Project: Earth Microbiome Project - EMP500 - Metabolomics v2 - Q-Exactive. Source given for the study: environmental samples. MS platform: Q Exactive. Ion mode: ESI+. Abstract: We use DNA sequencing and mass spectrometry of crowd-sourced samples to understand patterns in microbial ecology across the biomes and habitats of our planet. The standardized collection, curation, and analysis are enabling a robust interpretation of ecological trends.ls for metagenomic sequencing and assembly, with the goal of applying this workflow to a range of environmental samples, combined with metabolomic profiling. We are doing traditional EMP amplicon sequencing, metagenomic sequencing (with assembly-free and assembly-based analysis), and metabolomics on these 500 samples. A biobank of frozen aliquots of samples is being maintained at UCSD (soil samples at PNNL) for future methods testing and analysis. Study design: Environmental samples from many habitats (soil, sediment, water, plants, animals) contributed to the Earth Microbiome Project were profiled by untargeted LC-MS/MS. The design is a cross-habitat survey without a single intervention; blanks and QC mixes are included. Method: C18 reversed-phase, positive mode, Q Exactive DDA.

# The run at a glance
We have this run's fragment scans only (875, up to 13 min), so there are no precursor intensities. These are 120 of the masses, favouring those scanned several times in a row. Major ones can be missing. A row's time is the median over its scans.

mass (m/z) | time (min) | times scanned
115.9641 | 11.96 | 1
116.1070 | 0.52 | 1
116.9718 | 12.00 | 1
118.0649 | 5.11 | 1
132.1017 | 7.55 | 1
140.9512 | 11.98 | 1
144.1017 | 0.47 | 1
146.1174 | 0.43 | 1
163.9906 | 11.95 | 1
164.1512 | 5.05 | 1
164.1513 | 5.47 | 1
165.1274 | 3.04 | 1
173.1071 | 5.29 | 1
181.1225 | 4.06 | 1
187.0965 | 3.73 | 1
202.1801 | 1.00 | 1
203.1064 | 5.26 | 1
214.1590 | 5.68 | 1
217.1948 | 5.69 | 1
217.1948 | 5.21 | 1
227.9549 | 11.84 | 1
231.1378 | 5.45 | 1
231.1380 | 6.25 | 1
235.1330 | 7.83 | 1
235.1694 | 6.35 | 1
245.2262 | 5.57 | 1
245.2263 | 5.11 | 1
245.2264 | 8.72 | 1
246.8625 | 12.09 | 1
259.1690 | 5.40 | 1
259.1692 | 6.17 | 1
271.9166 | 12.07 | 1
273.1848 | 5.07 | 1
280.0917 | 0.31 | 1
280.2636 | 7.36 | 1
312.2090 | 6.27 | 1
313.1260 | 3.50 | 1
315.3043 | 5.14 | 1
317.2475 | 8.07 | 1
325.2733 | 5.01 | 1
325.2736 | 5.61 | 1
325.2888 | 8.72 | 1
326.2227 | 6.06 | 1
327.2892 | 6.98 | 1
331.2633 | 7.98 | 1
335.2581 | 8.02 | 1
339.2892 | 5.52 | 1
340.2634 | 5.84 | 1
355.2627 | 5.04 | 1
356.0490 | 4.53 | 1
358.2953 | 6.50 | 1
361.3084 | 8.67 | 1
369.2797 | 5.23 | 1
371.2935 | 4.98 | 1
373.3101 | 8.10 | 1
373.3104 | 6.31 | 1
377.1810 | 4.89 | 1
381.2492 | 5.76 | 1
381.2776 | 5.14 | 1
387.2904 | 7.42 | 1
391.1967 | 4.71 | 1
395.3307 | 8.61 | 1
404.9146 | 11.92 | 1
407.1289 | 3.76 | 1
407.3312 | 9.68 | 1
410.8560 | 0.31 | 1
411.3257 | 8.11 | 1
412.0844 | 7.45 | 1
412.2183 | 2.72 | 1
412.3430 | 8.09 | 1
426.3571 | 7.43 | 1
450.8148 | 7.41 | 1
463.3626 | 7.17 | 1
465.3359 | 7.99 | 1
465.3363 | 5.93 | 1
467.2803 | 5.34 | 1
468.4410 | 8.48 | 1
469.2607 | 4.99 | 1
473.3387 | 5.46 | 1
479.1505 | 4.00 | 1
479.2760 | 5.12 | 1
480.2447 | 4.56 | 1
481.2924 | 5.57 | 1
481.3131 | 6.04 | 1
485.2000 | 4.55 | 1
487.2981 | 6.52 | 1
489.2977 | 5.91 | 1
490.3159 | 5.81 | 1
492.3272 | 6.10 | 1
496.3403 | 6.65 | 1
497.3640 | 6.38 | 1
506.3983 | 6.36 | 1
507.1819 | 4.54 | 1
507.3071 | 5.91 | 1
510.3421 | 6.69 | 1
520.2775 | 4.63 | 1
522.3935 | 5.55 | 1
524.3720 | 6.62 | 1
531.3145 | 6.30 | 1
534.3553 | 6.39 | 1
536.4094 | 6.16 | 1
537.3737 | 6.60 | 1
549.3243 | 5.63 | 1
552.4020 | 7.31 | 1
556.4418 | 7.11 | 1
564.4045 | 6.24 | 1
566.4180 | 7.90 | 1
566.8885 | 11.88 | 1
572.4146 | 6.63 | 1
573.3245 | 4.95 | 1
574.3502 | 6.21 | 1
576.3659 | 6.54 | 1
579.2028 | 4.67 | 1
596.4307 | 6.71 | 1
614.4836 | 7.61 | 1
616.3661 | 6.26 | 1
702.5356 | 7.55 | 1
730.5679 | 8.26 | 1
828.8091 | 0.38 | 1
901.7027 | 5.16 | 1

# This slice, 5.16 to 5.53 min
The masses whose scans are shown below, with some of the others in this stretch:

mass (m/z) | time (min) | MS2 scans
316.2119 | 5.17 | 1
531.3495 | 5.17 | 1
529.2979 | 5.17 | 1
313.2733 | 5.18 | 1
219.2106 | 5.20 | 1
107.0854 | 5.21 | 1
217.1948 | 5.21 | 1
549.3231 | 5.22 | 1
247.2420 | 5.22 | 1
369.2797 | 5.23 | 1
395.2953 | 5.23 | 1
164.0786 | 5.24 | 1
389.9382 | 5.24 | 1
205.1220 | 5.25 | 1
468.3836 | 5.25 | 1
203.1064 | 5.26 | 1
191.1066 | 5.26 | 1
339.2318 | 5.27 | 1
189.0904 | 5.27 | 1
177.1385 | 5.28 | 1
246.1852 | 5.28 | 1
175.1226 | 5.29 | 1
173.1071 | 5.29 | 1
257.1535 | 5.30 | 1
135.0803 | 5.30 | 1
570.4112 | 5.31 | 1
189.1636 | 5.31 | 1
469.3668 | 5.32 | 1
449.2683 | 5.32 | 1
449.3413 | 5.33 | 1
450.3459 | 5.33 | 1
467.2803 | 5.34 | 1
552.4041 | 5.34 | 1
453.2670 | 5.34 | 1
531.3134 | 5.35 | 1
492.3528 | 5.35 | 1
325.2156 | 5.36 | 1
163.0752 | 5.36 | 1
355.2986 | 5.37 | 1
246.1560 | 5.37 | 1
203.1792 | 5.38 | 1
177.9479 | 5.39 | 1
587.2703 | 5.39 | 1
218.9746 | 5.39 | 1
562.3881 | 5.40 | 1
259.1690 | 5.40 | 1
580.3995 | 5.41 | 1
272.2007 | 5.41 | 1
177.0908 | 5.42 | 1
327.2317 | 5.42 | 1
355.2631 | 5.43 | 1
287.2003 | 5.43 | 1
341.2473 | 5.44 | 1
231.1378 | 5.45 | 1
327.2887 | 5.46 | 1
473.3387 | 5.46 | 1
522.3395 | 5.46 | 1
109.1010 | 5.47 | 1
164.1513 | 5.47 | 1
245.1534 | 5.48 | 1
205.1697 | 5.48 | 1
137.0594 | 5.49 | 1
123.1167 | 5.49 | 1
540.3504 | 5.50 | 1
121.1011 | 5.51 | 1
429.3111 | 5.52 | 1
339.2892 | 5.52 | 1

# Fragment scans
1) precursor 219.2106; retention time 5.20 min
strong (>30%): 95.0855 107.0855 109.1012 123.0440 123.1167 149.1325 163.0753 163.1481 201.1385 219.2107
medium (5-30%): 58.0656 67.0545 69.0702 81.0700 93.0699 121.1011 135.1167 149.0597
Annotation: The ion is C16H27+. (p = 0.99).
Peak assignments: 219.2107: precursor; 163.1481: C12H19+ (C4H8 lost); 149.1325: C11H17+ (C5H10 lost); 123.1167: C9H15+ (C7H12 lost); 109.1012: C8H13+ (C8H14 lost); 107.0855: C8H11+ (C8H16 lost); 95.0855: C7H11+ (C9H16 lost); 93.0699: C7H9+ (C9H18 lost); 81.0700: C6H9+ (C10H18 lost); 69.0702: C5H9+ (C11H18 lost); 67.0545: C5H7+ (C11H20 lost)

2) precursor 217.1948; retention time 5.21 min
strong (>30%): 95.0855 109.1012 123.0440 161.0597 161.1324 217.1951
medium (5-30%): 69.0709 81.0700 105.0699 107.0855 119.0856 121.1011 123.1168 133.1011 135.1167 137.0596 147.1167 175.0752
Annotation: Tentative composition C16H25+. (p = 0.66).
Peak assignments: 217.1951: precursor; 161.1324: C12H17+ (C4H8 lost); 147.1167: C11H15+ (C5H10 lost); 133.1011: C10H13+ (C6H12 lost); 123.1168: C9H15+ (C7H10 lost); 119.0856: C9H11+ (C7H14 lost); 109.1012: C8H13+ (C8H12 lost); 107.0855: C8H11+ (C8H14 lost); 105.0699: C8H9+ (C8H16 lost); 95.0855: C7H11+ (C9H14 lost); 81.0700: C6H9+ (C10H16 lost); 69.0709: C5H9+ (C11H16 lost)

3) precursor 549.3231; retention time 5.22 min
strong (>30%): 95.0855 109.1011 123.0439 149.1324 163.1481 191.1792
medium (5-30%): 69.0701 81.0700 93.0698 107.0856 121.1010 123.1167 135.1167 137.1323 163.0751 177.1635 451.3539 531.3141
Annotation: C31H49O6S+; most likely C31H48O6S as [M+H]+. No structure assigned. (p = 0.92).
Peak assignments: 531.3141: C31H47O5S+ (H2O lost); 191.1792: C14H23+; 177.1635: C13H21+; 163.1481: C12H19+; 163.0751: C10H11O2+; 149.1324: C11H17+; 137.1323: C10H17+; 123.1167: C9H15+; 123.0439: C7H7O2+; 109.1011: C8H13+; 107.0856: C8H11+; 95.0855: C7H11+; 93.0698: C7H9+; 81.0700: C6H9+; 69.0701: C5H9+

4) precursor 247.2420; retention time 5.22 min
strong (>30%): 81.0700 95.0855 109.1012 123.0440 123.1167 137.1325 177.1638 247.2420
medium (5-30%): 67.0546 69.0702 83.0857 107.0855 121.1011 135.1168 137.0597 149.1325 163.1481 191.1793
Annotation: The ion is C18H31+. (p = 1.00).
Peak assignments: 247.2420: precursor; 191.1793: C14H23+ (C4H8 lost); 177.1638: C13H21+ (C5H10 lost); 163.1481: C12H19+ (C6H12 lost); 149.1325: C11H17+ (C7H14 lost); 137.1325: C10H17+ (C8H14 lost); 123.1167: C9H15+ (C9H16 lost); 109.1012: C8H13+ (C10H18 lost); 107.0855: C8H11+ (C10H20 lost); 95.0855: C7H11+ (C11H20 lost); 83.0857: C6H11+ (C12H20 lost); 81.0700: C6H9+ (C12H22 lost); 69.0702: C5H9+ (C13H22 lost); 67.0546: C5H7+ (C13H24 lost)

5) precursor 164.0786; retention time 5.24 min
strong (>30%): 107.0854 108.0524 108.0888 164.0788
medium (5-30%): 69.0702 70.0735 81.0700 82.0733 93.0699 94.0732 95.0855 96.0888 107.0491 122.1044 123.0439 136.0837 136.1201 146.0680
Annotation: The ion is C10H11O2+. The selected precursor is its M+1 isotope peak.

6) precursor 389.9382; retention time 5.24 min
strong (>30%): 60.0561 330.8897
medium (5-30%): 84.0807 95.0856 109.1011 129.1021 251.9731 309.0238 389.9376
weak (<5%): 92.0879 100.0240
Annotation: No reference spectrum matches. No confident formula. By mass alone: 129.1021 C6H13N2O+, 109.1011 C8H13+, 95.0856 C7H11+, 84.0807 C5H10N+.

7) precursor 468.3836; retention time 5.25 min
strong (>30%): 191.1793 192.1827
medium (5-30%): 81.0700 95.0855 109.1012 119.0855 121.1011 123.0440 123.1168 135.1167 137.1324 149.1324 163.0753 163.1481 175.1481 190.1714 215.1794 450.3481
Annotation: Tentative composition C31H50NO2+. This ion alone may not settle the call. (p = 0.85).
Peak assignments: 215.1794: C16H23+; 191.1793: C14H23+; 190.1714: C14H22+•; 175.1481: C13H19+; 163.1481: C12H19+; 163.0753: C10H11O2+; 149.1324: C11H17+; 137.1324: C10H17+; 123.1168: C9H15+; 123.0440: C7H7O2+; 119.0855: C9H11+; 109.1012: C8H13+; 95.0855: C7H11+; 81.0700: C6H9+

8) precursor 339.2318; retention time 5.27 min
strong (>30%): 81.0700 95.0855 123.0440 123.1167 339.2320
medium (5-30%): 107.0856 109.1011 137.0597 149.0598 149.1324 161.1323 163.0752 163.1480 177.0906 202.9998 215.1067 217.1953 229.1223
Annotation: Tentative composition C23H31O2+. (p = 0.78).
Peak assignments: 339.2320: precursor; 229.1223: C15H17O2+ (C8H14 lost); 217.1953: C16H25+ (C7H6O2 lost); 215.1067: C14H15O2+ (C9H16 lost); 177.0906: C11H13O2+ (C12H18 lost); 163.1480: C12H19+ (C11H12O2 lost); 163.0752: C10H11O2+ (C13H20 lost); 161.1323: C12H17+ (C11H14O2 lost); 149.1324: C11H17+ (C12H14O2 lost); 149.0598: C9H9O2+ (C14H22 lost); 137.0597: C8H9O2+; 123.1167: C9H15+; 123.0440: C7H7O2+; 109.1011: C8H13+; 107.0856: C8H11+; 95.0855: C7H11+; 81.0700: C6H9+

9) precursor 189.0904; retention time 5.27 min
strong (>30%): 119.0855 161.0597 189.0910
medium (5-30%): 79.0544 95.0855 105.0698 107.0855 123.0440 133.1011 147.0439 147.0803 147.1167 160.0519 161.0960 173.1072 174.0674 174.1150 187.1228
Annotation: Tentative composition C12H13O2+. (p = 0.70).
Peak assignments: 189.0910: precursor; 174.0674: C11H10O2+•; 161.0960: C11H13O+ (CO lost); 161.0597: C10H9O2+ (C2H4 lost); 160.0519: C10H8O2+•; 147.0803: C10H11O+ (C2H2O lost); 147.0439: C9H7O2+ (C3H6 lost); 133.1011: C10H13+ (C2O2 lost); 123.0440: C7H7O2+ (C5H6 lost); 119.0855: C9H11+ (C3H2O2 lost); 107.0855: C8H11+ (C4H2O2 lost); 105.0698: C8H9+ (C4H4O2 lost); 79.0544: C6H7+ (C6H6O2 lost)

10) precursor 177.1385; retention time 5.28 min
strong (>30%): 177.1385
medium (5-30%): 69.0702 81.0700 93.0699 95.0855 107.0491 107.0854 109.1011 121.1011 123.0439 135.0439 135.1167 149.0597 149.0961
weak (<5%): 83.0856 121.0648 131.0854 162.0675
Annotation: Tentative composition C11H17N2+. (p = 0.70).
Peak assignments: 177.1385: precursor; 131.0854: C10H11+ (CH6N2 lost); 109.1011: C8H13+ (C3H4N2 lost); 107.0854: C8H11+ (C3H6N2 lost); 95.0855: C7H11+ (C4H6N2 lost); 93.0699: C7H9+ (C4H8N2 lost); 83.0856: C6H11+ (C5H6N2 lost); 81.0700: C6H9+ (C5H8N2 lost); 69.0702: C5H9+ (C6H8N2 lost)

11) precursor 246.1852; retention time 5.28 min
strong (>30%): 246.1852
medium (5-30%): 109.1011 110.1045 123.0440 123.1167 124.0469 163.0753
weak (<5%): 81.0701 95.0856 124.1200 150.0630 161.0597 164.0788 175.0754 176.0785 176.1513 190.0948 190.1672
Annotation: Tentative composition C16H24NO+.

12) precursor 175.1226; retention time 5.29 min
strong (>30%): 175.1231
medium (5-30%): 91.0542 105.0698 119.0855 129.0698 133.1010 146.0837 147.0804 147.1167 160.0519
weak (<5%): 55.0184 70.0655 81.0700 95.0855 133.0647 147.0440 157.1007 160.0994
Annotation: The ion is C11H15N2+. (p = 1.00).
Peak assignments: 175.1231: precursor; 160.0994: C10H12N2+•; 146.0837: C9H10N2+•; 133.1010: C10H13+ (CH2N2 lost); 129.0698: C10H9+ (CH6N2 lost); 119.0855: C9H11+ (C2H4N2 lost); 105.0698: C8H9+ (C3H6N2 lost); 95.0855: C7H11+ (C4H4N2 lost); 91.0542: C7H7+ (C4H8N2 lost); 81.0700: C6H9+ (C5H6N2 lost); 70.0655: C4H8N+ (C7H7N lost)

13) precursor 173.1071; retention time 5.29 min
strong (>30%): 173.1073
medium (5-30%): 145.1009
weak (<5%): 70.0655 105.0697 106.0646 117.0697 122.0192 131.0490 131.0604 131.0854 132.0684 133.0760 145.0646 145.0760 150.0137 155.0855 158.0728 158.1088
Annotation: Tentative composition C11H13N2+. (p = 0.81).
Peak assignments: 173.1073: precursor; 145.0760: C9H9N2+ (C2H4 lost); 133.0760: C8H9N2+ (C3H4 lost); 132.0684: C8H8N2+•; 131.0854: C10H11+ (CH2N2 lost); 131.0604: C8H7N2+ (C3H6 lost); 117.0697: C9H9+ (C2H4N2 lost); 106.0646: C7H8N+ (C4H5N lost); 105.0697: C8H9+ (C3H4N2 lost); 70.0655: C4H8N+ (C7H5N lost)

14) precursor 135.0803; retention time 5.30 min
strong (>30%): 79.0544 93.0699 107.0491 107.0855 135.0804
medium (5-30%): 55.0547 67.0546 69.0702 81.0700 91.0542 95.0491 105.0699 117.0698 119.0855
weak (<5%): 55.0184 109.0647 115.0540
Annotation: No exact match. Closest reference: Geranic acid, CC(C)=CCCC(C)=CC(=O)O ([M+H-H2O]+ 151.1117), shifted by -16.0313 (-CH4). That gives C9H11O+. Treat the relationship as a lead only.
Peak assignments: 135.0804: precursor; 117.0698: C9H9+ (H2O lost); 109.0647: C7H9O+ (C2H2 lost); 107.0855: C8H11+ (CO lost); 107.0491: C7H7O+ (C2H4 lost); 105.0699: C8H9+ (CH2O lost); 95.0491: C6H7O+ (C3H4 lost); 93.0699: C7H9+ (C2H2O lost); 91.0542: C7H7+ (C2H4O lost); 81.0700: C6H9+ (C3H2O lost); 79.0544: C6H7+ (C3H4O lost); 69.0702: C5H9+ (C4H2O lost); 67.0546: C5H7+ (C4H4O lost)

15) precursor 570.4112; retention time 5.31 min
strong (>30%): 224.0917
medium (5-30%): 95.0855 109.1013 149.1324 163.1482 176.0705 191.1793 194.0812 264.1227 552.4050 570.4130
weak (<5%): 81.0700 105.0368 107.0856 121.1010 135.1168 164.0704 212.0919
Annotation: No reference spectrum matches. Ranked ion formulas (unconfirmed): C30H56N3O7+ 0.31. By mass alone: 163.1482 C12H19+, 149.1324 C11H17+, 109.1013 C8H13+, 95.0855 C7H11+.

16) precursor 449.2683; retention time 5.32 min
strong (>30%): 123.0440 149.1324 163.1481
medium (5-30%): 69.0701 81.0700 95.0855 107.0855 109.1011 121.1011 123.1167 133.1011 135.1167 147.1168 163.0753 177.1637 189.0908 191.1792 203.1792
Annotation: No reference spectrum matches. Ranked ion formulas (unconfirmed): C29H37O4+ 0.85. The first would be C29H36O4 as [M+H]+. Assuming C29H37O4+: peaks explained: 203.1792 C15H23+, 191.1792 C14H23+, 189.0908 C12H13O2+, 177.1637 C13H21+, 163.1481 C12H19+, 163.0753 C10H11O2+, 149.1324 C11H17+, 147.1168 C11H15+, 133.1011 C10H13+, 123.1167 C9H15+, 123.0440 C7H7O2+, 109.1011 C8H13+, 107.0855 C8H11+, 95.0855 C7H11+, 81.0700 C6H9+, 69.0701 C5H9+.

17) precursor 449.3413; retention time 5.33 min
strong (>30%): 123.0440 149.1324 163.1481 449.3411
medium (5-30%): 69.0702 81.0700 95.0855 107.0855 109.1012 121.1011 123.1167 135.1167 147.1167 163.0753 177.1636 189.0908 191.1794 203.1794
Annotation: Tentative composition C31H45O2+. (p = 0.89). Class: Prenol lipids.
Peak assignments: 449.3411: precursor; 203.1794: C15H23+; 191.1794: C14H23+; 189.0908: C12H13O2+; 177.1636: C13H21+; 163.1481: C12H19+; 163.0753: C10H11O2+; 149.1324: C11H17+; 147.1167: C11H15+; 123.1167: C9H15+; 123.0440: C7H7O2+; 109.1012: C8H13+; 107.0855: C8H11+; 95.0855: C7H11+; 81.0700: C6H9+; 69.0702: C5H9+

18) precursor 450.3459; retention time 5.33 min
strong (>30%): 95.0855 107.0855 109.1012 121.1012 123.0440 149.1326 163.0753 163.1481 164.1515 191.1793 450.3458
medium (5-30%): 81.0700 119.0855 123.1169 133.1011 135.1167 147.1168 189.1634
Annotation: Tentative composition C31H45O2+. The selected precursor is its M+1 isotope peak. (p = 0.66)

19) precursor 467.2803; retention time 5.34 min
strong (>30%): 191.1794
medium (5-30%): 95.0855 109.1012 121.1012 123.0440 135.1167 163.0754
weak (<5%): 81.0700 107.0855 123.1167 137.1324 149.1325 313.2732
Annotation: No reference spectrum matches. Ranked ion formulas (unconfirmed): C29H39O5+ 0.41. By mass alone: 123.0440 C7H7O2+, 109.1012 C8H13+, 95.0855 C7H11+.

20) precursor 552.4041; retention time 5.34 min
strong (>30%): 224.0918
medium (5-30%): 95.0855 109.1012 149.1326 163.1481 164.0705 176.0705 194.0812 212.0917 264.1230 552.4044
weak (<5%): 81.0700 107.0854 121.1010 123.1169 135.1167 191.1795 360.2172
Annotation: Tentative composition C35H54NO4+. (p = 0.70).
Peak assignments: 552.4044: precursor; 264.1230: C14H18NO4+; 224.0918: C11H14NO4+; 212.0917: C10H14NO4+; 194.0812: C10H12NO3+; 176.0705: C10H10NO2+; 164.0705: C9H10NO2+; 163.1481: C12H19+; 149.1326: C11H17+; 109.1012: C8H13+; 95.0855: C7H11+; 81.0700: C6H9+

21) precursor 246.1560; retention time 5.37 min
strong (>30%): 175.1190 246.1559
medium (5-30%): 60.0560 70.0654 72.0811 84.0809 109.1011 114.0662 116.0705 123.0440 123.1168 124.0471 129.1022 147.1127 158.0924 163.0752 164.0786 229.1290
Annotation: C9H20N5O3+; most likely C9H19N5O3 as [M+H]+. No structure assigned. (p = 0.93).
Peak assignments: 246.1559: precursor; 229.1290: C9H17N4O3+ (NH3 lost); 175.1190: C6H15N4O2+ (C3H5NO lost); 158.0924: C6H12N3O2+ (C3H8N2O lost); 147.1127: C6H15N2O2+ (C3H5N3O lost); 129.1022: C6H13N2O+ (C3H7N3O2 lost); 116.0705: C5H10NO2+ (C4H10N4O lost); 114.0662: C4H8N3O+ (C5H12N2O2 lost); 84.0809: C5H10N+ (C4H10N4O3 lost); 72.0811: C4H10N+ (C5H10N4O3 lost); 70.0654: C4H8N+ (C5H12N4O3 lost)
Chance of each structure for C9H19N5O3 [M+H]+: alanylarginine, CC(N)C(=O)NC(CCCN=C(N)N)C(=O)O (18%); Arginylalanine, CC(NC(=O)C(N)CCCNC(=N)N)C(=O)O (10%); something else (72%)

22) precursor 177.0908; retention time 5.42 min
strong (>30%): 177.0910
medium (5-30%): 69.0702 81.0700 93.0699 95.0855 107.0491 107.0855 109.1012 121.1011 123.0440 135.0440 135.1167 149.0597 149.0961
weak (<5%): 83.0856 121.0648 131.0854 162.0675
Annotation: The ion is C11H13O2+. (p = 0.99).
Peak assignments: 177.0910: precursor; 162.0675: C10H10O2+•; 149.0961: C10H13O+ (CO lost); 149.0597: C9H9O2+ (C2H4 lost); 135.0440: C8H7O2+ (C3H6 lost); 131.0854: C10H11+ (CH2O2 lost); 123.0440: C7H7O2+ (C4H6 lost); 121.0648: C8H9O+ (C3H4O lost); 107.0855: C8H11+ (C3H2O2 lost); 107.0491: C7H7O+ (C4H6O lost); 95.0855: C7H11+ (C4H2O2 lost); 93.0699: C7H9+ (C4H4O2 lost); 81.0700: C6H9+ (C5H4O2 lost); 69.0702: C5H9+ (C6H4O2 lost)

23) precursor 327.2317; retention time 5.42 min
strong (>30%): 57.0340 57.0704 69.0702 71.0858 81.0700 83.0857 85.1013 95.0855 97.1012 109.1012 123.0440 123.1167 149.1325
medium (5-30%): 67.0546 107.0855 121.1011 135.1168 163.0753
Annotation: The ion is C22H31O2+. (p = 0.99).
Peak assignments: 163.0753: C10H11O2+ (C12H20 lost); 149.1325: C11H17+ (C11H14O2 lost); 123.1167: C9H15+; 123.0440: C7H7O2+; 109.1012: C8H13+; 107.0855: C8H11+; 97.1012: C7H13+; 95.0855: C7H11+; 85.1013: C6H13+; 83.0857: C6H11+; 81.0700: C6H9+; 71.0858: C5H11+; 69.0702: C5H9+; 67.0546: C5H7+; 57.0704: C4H9+; 57.0340: C3H5O+

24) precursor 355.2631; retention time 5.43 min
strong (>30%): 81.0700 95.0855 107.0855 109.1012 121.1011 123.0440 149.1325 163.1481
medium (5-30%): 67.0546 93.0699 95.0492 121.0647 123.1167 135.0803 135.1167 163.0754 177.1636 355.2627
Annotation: The ion is C24H35O2+. (p = 0.99).
Peak assignments: 355.2627: precursor; 177.1636: C13H21+ (C11H14O2 lost); 163.1481: C12H19+ (C12H16O2 lost); 163.0754: C10H11O2+ (C14H24 lost); 149.1325: C11H17+; 135.0803: C9H11O+; 123.1167: C9H15+; 123.0440: C7H7O2+; 121.0647: C8H9O+; 109.1012: C8H13+; 107.0855: C8H11+; 95.0855: C7H11+; 95.0492: C6H7O+; 93.0699: C7H9+; 81.0700: C6H9+; 67.0546: C5H7+
Chance of each structure for C24H34O2 [M+H]+: CC(C)=CCC(C)=CCC(C)=CCCC1(C)CCc2cc(O)ccc2O1 (23%); something else (77%)

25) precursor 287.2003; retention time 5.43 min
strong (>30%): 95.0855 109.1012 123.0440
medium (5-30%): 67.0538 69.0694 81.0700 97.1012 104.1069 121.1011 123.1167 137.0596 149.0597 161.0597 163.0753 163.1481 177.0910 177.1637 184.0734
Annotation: The ion is C19H27O2+. (p = 0.99).
Peak assignments: 177.1637: C13H21+ (C6H6O2 lost); 177.0910: C11H13O2+ (C8H14 lost); 163.1481: C12H19+ (C7H8O2 lost); 163.0753: C10H11O2+ (C9H16 lost); 161.0597: C10H9O2+ (C9H18 lost); 149.0597: C9H9O2+ (C10H18 lost); 137.0596: C8H9O2+ (C11H18 lost); 123.1167: C9H15+ (C10H12O2 lost); 123.0440: C7H7O2+ (C12H20 lost); 109.1012: C8H13+ (C11H14O2 lost); 97.1012: C7H13+ (C12H14O2 lost); 95.0855: C7H11+ (C12H16O2 lost); 81.0700: C6H9+; 69.0694: C5H9+; 67.0538: C5H7+

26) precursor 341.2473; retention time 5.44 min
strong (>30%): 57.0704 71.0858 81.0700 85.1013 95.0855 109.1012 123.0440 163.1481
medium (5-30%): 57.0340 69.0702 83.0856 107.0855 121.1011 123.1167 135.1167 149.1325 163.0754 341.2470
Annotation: The ion is C23H33O2+. (p = 0.99).
Peak assignments: 341.2470: precursor; 163.1481: C12H19+ (C11H14O2 lost); 163.0754: C10H11O2+ (C13H22 lost); 149.1325: C11H17+ (C12H16O2 lost); 123.1167: C9H15+; 123.0440: C7H7O2+; 109.1012: C8H13+; 107.0855: C8H11+; 95.0855: C7H11+; 85.1013: C6H13+; 83.0856: C6H11+; 81.0700: C6H9+; 71.0858: C5H11+; 69.0702: C5H9+; 57.0704: C4H9+; 57.0340: C3H5O+

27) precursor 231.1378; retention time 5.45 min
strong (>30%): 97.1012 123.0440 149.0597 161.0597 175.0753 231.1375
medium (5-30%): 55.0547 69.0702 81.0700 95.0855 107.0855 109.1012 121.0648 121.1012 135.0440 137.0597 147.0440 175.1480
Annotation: The ion is C15H19O2+. (p = 1.00).
Peak assignments: 231.1375: precursor; 175.1480: C13H19+ (C2O2 lost); 175.0753: C11H11O2+ (C4H8 lost); 161.0597: C10H9O2+ (C5H10 lost); 149.0597: C9H9O2+ (C6H10 lost); 147.0440: C9H7O2+ (C6H12 lost); 137.0597: C8H9O2+ (C7H10 lost); 135.0440: C8H7O2+ (C7H12 lost); 123.0440: C7H7O2+ (C8H12 lost); 121.0648: C8H9O+ (C7H10O lost); 109.1012: C8H13+ (C7H6O2 lost); 107.0855: C8H11+ (C7H8O2 lost); 97.1012: C7H13+ (C8H6O2 lost); 95.0855: C7H11+ (C8H8O2 lost); 81.0700: C6H9+ (C9H10O2 lost); 69.0702: C5H9+ (C10H10O2 lost); 55.0547: C4H7+ (C11H12O2 lost)

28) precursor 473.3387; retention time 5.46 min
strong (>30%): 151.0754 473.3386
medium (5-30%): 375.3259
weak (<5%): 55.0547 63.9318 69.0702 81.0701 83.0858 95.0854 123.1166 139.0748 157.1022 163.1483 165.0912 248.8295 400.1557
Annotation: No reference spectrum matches. Ranked ion formulas (unconfirmed): C26H50O5P+ 0.44; C28H45N2O4+ 0.25. By mass alone: 165.0912 C10H13O2+, 163.1483 C12H19+, 123.1166 C9H15+, 95.0854 C7H11+, 83.0858 C6H11+, 69.0702 C5H9+.

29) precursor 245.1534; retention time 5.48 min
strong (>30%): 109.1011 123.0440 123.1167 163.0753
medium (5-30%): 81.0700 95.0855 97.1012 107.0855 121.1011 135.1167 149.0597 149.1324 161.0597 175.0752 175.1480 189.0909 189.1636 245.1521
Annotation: The ion is C16H21O2+. (p = 0.99).
Peak assignments: 245.1521: precursor; 189.1636: C14H21+ (C2O2 lost); 189.0909: C12H13O2+ (C4H8 lost); 175.1480: C13H19+ (C3H2O2 lost); 175.0752: C11H11O2+ (C5H10 lost); 163.0753: C10H11O2+ (C6H10 lost); 161.0597: C10H9O2+ (C6H12 lost); 149.1324: C11H17+ (C5H4O2 lost); 149.0597: C9H9O2+ (C7H12 lost); 123.1167: C9H15+ (C7H6O2 lost); 123.0440: C7H7O2+ (C9H14 lost); 109.1011: C8H13+ (C8H8O2 lost); 107.0855: C8H11+ (C8H10O2 lost); 97.1012: C7H13+ (C9H8O2 lost); 95.0855: C7H11+ (C9H10O2 lost); 81.0700: C6H9+ (C10H12O2 lost)

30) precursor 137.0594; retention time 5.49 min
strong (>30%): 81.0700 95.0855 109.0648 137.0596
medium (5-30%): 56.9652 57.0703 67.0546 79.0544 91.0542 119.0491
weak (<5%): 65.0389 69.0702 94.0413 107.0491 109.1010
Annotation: The ion is C8H9O2+. (p = 1.00).
Peak assignments: 137.0596: precursor; 119.0491: C8H7O+ (H2O lost); 109.0648: C7H9O+ (CO lost); 107.0491: C7H7O+ (CH2O lost); 91.0542: C7H7+ (CH2O2 lost); 81.0700: C6H9+ (C2O2 lost); 79.0544: C6H7+ (C2H2O2 lost); 67.0546: C5H7+ (C3H2O2 lost)

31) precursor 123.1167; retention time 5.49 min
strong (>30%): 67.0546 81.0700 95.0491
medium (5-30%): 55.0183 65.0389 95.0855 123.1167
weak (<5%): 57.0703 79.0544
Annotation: The ion is C9H15+. (p = 0.98).
Peak assignments: 123.1167: precursor; 95.0855: C7H11+ (C2H4 lost); 81.0700: C6H9+ (C3H6 lost); 67.0546: C5H7+ (C4H8 lost); 65.0389: C5H5+ (C4H10 lost)

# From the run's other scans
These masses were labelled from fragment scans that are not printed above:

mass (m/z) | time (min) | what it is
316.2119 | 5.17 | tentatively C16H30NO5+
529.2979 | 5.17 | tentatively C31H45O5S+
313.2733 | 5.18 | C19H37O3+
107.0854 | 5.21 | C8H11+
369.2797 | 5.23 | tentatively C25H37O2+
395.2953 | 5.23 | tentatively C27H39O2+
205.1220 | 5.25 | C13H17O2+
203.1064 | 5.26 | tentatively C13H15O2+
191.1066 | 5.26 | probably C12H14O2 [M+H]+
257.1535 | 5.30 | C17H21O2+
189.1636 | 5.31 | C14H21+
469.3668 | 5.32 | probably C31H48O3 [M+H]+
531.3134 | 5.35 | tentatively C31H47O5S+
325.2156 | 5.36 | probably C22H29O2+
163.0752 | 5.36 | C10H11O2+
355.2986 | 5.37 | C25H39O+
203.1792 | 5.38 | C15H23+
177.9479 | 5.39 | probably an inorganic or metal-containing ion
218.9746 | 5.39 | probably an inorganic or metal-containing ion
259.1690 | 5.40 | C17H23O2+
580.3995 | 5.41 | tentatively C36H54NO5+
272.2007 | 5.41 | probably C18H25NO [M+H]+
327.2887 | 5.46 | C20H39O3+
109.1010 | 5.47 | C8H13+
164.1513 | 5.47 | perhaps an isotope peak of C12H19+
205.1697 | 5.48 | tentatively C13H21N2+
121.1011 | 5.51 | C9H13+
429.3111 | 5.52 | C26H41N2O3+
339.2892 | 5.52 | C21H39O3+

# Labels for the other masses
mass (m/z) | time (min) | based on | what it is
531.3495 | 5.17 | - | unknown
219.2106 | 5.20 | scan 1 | C16H27+
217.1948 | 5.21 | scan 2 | tentatively C16H25+
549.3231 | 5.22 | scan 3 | probably C31H48O6S [M+H]+
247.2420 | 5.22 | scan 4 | C18H31+
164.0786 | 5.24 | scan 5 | perhaps an isotope peak of C10H11O2+
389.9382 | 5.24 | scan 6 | unknown
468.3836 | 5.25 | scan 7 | tentatively C31H50NO2+
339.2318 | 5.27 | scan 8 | tentatively C23H31O2+
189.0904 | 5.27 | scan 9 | tentatively C12H13O2+
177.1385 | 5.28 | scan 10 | tentatively C11H17N2+
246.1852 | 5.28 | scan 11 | tentatively C16H24NO+
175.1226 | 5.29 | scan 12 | C11H15N2+
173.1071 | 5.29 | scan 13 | tentatively C11H13N2+
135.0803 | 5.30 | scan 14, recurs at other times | C9H11O+ (perhaps background, or a peak's tail)
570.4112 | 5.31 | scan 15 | unknown
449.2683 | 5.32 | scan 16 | unknown
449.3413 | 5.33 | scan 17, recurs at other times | tentatively C31H45O2+ (perhaps background, or a peak's tail)
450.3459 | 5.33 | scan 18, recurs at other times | perhaps an isotope peak of C31H45O2+ (perhaps background, or a peak's tail)
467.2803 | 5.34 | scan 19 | unknown
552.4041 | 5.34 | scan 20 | tentatively C35H54NO4+
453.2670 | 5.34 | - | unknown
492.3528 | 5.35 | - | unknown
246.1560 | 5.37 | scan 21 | probably C9H19N5O3 [M+H]+
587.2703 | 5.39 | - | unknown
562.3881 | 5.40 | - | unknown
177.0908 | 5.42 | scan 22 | C11H13O2+
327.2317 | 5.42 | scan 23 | C22H31O2+
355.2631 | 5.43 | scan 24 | C24H35O2+
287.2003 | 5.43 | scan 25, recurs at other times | C19H27O2+ (perhaps background, or a peak's tail)
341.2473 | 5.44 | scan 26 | C23H33O2+
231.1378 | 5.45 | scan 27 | C15H19O2+
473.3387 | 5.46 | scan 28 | unknown
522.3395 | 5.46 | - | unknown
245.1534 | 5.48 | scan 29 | C16H21O2+
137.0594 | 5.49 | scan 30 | C8H9O2+
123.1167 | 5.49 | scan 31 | C9H15+
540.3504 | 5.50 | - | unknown